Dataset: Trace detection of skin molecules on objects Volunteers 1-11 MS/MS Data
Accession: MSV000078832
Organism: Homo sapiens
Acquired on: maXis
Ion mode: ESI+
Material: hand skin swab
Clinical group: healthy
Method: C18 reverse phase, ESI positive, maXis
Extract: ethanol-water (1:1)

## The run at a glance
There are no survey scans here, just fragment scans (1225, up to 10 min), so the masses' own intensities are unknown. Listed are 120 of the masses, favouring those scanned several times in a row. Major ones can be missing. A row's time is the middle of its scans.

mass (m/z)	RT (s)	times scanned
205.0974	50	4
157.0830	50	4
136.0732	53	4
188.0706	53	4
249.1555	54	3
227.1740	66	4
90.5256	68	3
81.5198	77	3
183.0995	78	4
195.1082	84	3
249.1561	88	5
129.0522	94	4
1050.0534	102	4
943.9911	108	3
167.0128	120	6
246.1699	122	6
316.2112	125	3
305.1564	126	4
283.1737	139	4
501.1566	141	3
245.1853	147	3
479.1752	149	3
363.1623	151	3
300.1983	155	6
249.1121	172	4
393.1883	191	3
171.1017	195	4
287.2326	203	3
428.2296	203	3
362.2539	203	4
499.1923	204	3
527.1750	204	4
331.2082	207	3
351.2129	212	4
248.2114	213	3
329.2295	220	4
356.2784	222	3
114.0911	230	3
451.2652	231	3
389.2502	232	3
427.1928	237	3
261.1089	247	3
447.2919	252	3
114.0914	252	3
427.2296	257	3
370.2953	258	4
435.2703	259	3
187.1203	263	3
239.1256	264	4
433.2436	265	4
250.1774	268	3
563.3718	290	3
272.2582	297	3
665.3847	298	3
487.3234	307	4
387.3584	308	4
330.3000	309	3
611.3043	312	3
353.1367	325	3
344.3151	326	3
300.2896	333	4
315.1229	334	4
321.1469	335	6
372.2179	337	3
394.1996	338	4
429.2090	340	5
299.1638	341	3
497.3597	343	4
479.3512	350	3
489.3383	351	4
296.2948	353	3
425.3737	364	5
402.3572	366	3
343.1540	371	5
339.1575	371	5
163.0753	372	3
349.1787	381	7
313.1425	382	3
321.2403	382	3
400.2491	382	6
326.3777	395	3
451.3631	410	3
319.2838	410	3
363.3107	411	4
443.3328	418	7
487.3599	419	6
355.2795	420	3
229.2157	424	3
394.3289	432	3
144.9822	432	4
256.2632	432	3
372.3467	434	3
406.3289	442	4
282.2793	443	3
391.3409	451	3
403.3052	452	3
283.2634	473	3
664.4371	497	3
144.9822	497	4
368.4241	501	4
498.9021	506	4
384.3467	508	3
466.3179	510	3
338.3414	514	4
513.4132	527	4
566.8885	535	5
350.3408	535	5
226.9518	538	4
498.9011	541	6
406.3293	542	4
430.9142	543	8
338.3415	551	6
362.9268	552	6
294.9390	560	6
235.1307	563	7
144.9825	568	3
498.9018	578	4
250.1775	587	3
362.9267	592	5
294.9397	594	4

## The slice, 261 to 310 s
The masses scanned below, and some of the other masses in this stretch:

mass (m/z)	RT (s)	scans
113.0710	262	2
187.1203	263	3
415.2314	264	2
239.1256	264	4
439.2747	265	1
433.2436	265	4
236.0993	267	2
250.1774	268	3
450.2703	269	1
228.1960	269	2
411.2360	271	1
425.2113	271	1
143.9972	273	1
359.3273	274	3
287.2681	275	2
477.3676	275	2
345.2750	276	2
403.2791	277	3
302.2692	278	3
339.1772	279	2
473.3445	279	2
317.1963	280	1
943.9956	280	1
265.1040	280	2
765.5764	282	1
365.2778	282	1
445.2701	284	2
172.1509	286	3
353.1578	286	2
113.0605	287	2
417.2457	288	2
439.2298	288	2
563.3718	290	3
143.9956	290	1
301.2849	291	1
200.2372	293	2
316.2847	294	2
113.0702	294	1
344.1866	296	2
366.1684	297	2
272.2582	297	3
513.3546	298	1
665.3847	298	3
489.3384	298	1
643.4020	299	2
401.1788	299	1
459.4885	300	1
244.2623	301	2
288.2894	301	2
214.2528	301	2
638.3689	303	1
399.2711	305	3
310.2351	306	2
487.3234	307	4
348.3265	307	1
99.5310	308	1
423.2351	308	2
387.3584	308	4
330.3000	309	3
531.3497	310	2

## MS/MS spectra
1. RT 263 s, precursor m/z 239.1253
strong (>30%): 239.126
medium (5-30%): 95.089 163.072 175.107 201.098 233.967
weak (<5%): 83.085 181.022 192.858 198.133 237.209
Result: Precursor loses CH2O2 + H2O to 175.107. By mass alone: 83.085 C6H11+.

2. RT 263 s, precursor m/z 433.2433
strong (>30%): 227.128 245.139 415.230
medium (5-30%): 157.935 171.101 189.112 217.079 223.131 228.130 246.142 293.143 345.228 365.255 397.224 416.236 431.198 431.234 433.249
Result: Tentative composition C21H37O9+.
Annotated peaks:
171.101: C9H15O3+
189.112: C9H17O4+
227.128: C12H19O4+
245.139: C12H21O5+ (C9H16O4 lost)
345.228: C18H33O6+ (C3H4O3 lost)
397.224: C21H33O7+ (2 H2O lost)
415.230: C21H35O8+ (H2O lost)

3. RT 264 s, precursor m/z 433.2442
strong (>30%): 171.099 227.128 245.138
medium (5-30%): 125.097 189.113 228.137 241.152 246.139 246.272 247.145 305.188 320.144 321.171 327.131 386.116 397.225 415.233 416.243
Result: Tentative composition C21H37O9+.
Annotated peaks:
125.097: C8H13O+
189.113: C9H17O4+
227.128: C12H19O4+
245.138: C12H21O5+ (C9H16O4 lost)
321.171: C18H25O5+
415.233: C21H35O8+ (H2O lost)
416.243: C21H36O8+•

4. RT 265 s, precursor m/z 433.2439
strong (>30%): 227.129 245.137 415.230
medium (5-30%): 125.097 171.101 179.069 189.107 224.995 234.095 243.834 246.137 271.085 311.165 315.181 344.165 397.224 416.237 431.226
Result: Tentative composition C21H37O9+.
Annotated peaks:
125.097: C8H13O+
171.101: C9H15O3+
179.069: C10H11O3+
227.129: C12H19O4+
245.137: C12H21O5+ (C9H16O4 lost)
315.181: C16H27O6+ (C5H10O3 lost)
397.224: C21H33O7+ (2 H2O lost)
415.230: C21H35O8+ (H2O lost)

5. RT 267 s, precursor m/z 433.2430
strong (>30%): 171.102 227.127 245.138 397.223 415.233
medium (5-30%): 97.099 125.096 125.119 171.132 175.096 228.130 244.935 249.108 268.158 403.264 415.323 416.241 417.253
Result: Tentative composition C21H37O9+.
Annotated peaks:
125.096: C8H13O+
171.102: C9H15O3+
175.096: C8H15O4+
227.127: C12H19O4+
245.138: C12H21O5+ (C9H16O4 lost)
397.223: C21H33O7+ (2 H2O lost)
415.233: C21H35O8+ (H2O lost)
416.241: C21H36O8+•

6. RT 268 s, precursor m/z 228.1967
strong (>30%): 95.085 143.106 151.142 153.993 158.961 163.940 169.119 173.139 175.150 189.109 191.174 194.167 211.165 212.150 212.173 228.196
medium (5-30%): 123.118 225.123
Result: Tentative composition C13H26NO2+. Some main peaks are unassigned, so the spectrum may be mixed.

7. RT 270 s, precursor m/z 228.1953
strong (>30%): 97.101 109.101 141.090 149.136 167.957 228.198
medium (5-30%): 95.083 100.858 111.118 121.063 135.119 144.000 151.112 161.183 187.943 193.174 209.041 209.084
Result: By mass alone: 111.118 C8H15+, 109.101 C8H13+, 97.101 C7H13+.

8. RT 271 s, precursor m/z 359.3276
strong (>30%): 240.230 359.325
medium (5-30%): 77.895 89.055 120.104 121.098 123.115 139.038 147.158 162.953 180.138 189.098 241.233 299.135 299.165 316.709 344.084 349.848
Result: Tentative composition C20H43N2O3+. A better scan would help confirm this. (p = 0.75).
Structure candidates for C20H43N2O3 [M]+, most likely first:
CCCCCCCCCCCC(=O)NCCC[N+](C)(C)CC(O)CO, p=0.52
not listed, p=0.48
Annotated peaks:
121.098: C4H13N2O2+
180.138: C11H18NO+
240.230: C15H30NO+ (C5H13NO2 lost)
359.325: C20H43N2O3+ precursor

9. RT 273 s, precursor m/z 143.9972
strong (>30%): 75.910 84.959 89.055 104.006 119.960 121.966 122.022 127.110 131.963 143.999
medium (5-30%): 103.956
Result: Reads as inorganic or metal-containing ion. A better scan would help confirm this. (p = 0.60)

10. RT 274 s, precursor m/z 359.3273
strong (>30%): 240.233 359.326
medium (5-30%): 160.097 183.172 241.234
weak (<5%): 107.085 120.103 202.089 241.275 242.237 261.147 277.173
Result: Ranked ion formulas (unconfirmed): C20H43N2O3+, score 0.09.

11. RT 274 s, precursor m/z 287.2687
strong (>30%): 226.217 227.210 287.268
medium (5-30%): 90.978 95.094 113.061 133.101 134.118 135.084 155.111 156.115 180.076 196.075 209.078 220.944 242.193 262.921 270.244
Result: By mass alone: 134.118 C6H16NO2+.

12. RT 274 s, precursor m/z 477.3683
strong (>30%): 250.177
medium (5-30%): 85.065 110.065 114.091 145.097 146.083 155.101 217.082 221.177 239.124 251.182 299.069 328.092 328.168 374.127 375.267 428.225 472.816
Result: By mass alone: 85.065 C5H9O+.

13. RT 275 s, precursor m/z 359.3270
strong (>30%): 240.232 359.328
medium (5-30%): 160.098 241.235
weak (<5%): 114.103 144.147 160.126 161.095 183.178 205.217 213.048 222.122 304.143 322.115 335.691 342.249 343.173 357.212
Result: Tentative composition C20H43N2O3+. A better scan would help confirm this. (p = 0.69).
Structure candidates for C20H43N2O3 [M]+, most likely first:
CCCCCCCCCCCC(=O)NCCC[N+](C)(C)CC(O)CO, p=0.45
not listed, p=0.55
Annotated peaks:
240.232: C15H30NO+ (C5H13NO2 lost)
359.328: C20H43N2O3+ precursor

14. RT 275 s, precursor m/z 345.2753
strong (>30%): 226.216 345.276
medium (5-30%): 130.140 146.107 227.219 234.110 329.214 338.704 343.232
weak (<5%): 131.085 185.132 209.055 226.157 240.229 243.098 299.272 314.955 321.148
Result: Tentative composition C18H37N2O4+. A better scan would help confirm this. (p = 0.67).
Structure candidates for C18H36N2O4 [M+H]+, most likely first:
CCCCCCCCCCCC(=O)NCCN(CCO)CC(=O)O, p=0.32
not listed, p=0.68
Annotated peaks:
131.085: C10H11+
185.132: C14H17+
226.216: C14H28NO+ (C4H9NO3 lost)
345.276: C18H37N2O4+ precursor

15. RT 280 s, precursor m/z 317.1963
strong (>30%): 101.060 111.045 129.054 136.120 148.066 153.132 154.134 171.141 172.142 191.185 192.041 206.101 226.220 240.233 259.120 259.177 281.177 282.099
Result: By mass alone: 111.045 C6H7O2+, 101.060 C5H9O2+.

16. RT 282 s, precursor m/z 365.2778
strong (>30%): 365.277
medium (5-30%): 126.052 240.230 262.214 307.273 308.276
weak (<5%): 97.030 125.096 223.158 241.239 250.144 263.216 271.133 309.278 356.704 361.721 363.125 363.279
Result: [M+Na]+ of C19H38N2O3: Lauramidopropyl betaine, CCCCCCCCCCCC(=O)NCCC[N+](C)(C)CC(=O)[O-], or an isomer much like it. A better scan would help confirm this. (p = 0.91).
Annotated peaks:
125.096: C8H13O+
126.052: C4H9NNaO2+
262.214: C15H29NNaO+ (C4H9NO2 lost)
365.277: C19H38N2NaO3+ precursor

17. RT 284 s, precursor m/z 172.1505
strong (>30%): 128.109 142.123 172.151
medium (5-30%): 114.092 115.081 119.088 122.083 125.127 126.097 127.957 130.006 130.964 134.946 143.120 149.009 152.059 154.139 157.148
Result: Precursor loses H2O to 154.139.

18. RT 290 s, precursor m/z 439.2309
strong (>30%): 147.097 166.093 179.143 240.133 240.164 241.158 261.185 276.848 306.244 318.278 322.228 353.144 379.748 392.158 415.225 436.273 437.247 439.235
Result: Not annotated.

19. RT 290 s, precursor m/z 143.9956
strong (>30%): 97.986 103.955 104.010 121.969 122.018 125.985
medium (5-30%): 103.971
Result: Reads as inorganic or metal-containing ion. (p = 0.80)

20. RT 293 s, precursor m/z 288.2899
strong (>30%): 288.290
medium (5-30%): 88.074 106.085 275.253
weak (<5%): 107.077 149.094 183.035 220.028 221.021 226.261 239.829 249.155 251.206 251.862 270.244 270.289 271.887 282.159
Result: Tentative composition C17H38NO2+. A better scan would help confirm this.

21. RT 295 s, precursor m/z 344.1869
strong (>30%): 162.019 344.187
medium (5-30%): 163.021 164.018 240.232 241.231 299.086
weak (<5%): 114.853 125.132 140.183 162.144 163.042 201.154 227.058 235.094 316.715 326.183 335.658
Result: Likely 2-[dodecanoyl(methyl)amino]ethanesulfonic acid, CCCCCCCCCCCC(=O)N(C)CCS(=O)(=O)O or a close isomer (C15H31NO4S, [M+Na]+). (p = 0.73).
Annotated peaks:
240.232: C15H30NO+ (HNaO3S lost)
344.187: C15H31NNaO4S+ precursor

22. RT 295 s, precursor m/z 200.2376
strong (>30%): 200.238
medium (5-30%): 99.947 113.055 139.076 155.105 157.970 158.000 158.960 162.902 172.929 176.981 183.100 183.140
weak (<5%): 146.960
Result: Tentative composition C13H30N+. A better scan would help confirm this.

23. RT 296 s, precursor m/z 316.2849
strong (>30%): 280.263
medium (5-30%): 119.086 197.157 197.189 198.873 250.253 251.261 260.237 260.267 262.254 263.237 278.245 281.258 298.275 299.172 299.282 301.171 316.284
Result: Tentative composition C18H38NO3+. A better scan would help confirm this. (p = 0.80).
Structure candidates for C18H34O3 [M+NH4]+, most likely first:
FA 18:1+1O, CCCCCCCCC1OC1CCCCCCCC(=O)O, p=0.10
not listed, p=0.90
Annotated peaks:
119.086: C9H11+
197.189: C13H25O+ (C5H13NO2 lost)
250.253: C17H32N+
262.254: C18H32N+ (3 H2O lost)
263.237: C18H31O+ (2 H2O + NH3 lost)
280.263: C18H34NO+ (2 H2O lost)
298.275: C18H36NO2+ (H2O lost)
316.284: C18H38NO3+ precursor

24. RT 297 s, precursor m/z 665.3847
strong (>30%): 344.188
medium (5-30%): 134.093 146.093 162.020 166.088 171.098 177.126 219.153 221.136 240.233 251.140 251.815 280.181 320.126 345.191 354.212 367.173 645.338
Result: Comes out with scan 21, and the two masses fit one molecule, C15H31NO4S, as [M+Na]+ there and [2M+Na]+ here. [2M+Na]+ of C15H31NO4S; a weak lead is 2-[dodecanoyl(methyl)amino]ethanesulfonic acid, CCCCCCCCCCCC(=O)N(C)CCS(=O)(=O)O or something close to it. This ion alone may not settle the call. (p = 0.54).
Annotated peaks:
134.093: C7H13NNa+
171.098: C7H16NaO3+
177.126: C10H18NaO+
219.153: C10H23N2OS+
240.233: C15H30NO+
367.173: C15H31N2O4S2+

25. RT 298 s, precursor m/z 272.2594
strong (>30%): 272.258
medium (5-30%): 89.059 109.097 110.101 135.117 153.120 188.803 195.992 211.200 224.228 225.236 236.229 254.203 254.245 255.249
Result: Ion formula C16H34NO2+; adduct and structure open. A better scan would help confirm this.

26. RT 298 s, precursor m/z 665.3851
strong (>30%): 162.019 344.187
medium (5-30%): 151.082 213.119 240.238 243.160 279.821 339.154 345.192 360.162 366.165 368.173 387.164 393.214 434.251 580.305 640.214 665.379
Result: Elutes with scan 21, and the two masses fit one molecule, C15H31NO4S, as [M+Na]+ there and [2M+Na]+ here. [2M+Na]+ of C15H31NO4S; a weak lead is 2-[dodecanoyl(methyl)amino]ethanesulfonic acid, CCCCCCCCCCCC(=O)N(C)CCS(=O)(=O)O or something close to it. This ion alone may not settle the call. (p = 0.59).
Annotated peaks:
243.160: C13H23O4+
368.173: C15H30NO7S+
393.214: C19H37O4S2+
665.379: C30H62N2NaO8S2+ precursor

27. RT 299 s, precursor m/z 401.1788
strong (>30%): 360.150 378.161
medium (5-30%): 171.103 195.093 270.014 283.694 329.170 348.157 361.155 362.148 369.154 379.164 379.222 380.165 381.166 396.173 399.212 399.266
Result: Not annotated.

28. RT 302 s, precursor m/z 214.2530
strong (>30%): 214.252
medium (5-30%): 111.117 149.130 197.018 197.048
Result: Tentative composition C14H32N+. A better scan would help confirm this.

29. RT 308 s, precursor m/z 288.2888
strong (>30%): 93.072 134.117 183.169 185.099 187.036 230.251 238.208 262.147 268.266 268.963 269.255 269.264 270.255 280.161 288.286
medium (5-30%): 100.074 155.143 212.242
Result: By mass alone: 134.117 C6H16NO2+.

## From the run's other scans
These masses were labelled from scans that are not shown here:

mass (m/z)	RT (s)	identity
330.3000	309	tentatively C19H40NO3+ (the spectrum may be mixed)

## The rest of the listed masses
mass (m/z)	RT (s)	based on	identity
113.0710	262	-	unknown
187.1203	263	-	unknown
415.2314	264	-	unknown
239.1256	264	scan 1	unknown
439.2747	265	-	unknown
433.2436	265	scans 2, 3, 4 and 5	tentatively C21H37O9+
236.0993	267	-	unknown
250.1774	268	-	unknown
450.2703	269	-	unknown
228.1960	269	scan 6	tentatively C13H26NO2+ (the spectrum may be mixed)
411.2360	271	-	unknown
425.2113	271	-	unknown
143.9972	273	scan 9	probably an inorganic or metal-containing ion
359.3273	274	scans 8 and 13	tentatively C20H43N2O3+
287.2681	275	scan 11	unknown
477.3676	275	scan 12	unknown
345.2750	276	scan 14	tentatively C18H37N2O4+
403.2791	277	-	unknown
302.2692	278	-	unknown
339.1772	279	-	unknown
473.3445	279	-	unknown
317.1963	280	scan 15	unknown
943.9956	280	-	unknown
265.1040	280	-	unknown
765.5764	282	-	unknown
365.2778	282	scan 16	likely Lauramidopropyl betaine or an isomer, C19H38N2O3 [M+Na]+, usually a lab contaminant
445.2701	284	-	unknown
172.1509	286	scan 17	unknown
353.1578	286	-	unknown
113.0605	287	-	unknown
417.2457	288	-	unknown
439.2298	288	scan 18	unknown
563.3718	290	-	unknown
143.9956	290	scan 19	probably an inorganic or metal-containing ion
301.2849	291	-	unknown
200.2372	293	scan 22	tentatively C13H30N+
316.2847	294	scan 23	tentatively C18H38NO3+
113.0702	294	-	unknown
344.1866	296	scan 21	likely 2-[dodecanoyl(methyl)amino]ethanesulfonic acid or an isomer, C15H31NO4S [M+Na]+, usually a lab contaminant
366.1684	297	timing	probably [M+2Na-H]+ of the molecule that gives 344.1866 (C15H31NO4S), usually a lab contaminant
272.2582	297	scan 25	probably C16H34NO2+
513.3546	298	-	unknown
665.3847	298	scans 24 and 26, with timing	probably [2M+Na]+ of the molecule that gives 344.1866 (C15H31NO4S), usually a lab contaminant
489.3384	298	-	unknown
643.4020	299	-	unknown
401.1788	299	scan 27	unknown
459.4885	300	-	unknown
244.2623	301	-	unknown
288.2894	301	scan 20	tentatively C17H38NO2+
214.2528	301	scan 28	tentatively C14H32N+
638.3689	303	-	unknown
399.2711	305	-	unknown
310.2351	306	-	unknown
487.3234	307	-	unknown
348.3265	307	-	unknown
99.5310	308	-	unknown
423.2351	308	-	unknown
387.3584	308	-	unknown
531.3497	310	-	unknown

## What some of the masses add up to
- At 296 s, 3 masses probably come from one molecule, likely 2-[dodecanoyl(methyl)amino]ethanesulfonic acid or an isomer (C15H31NO4S), usually a lab contaminant: 344.1866 [M+Na]+, 366.1684 [M+2Na-H]+ and 665.3847 [2M+Na]+.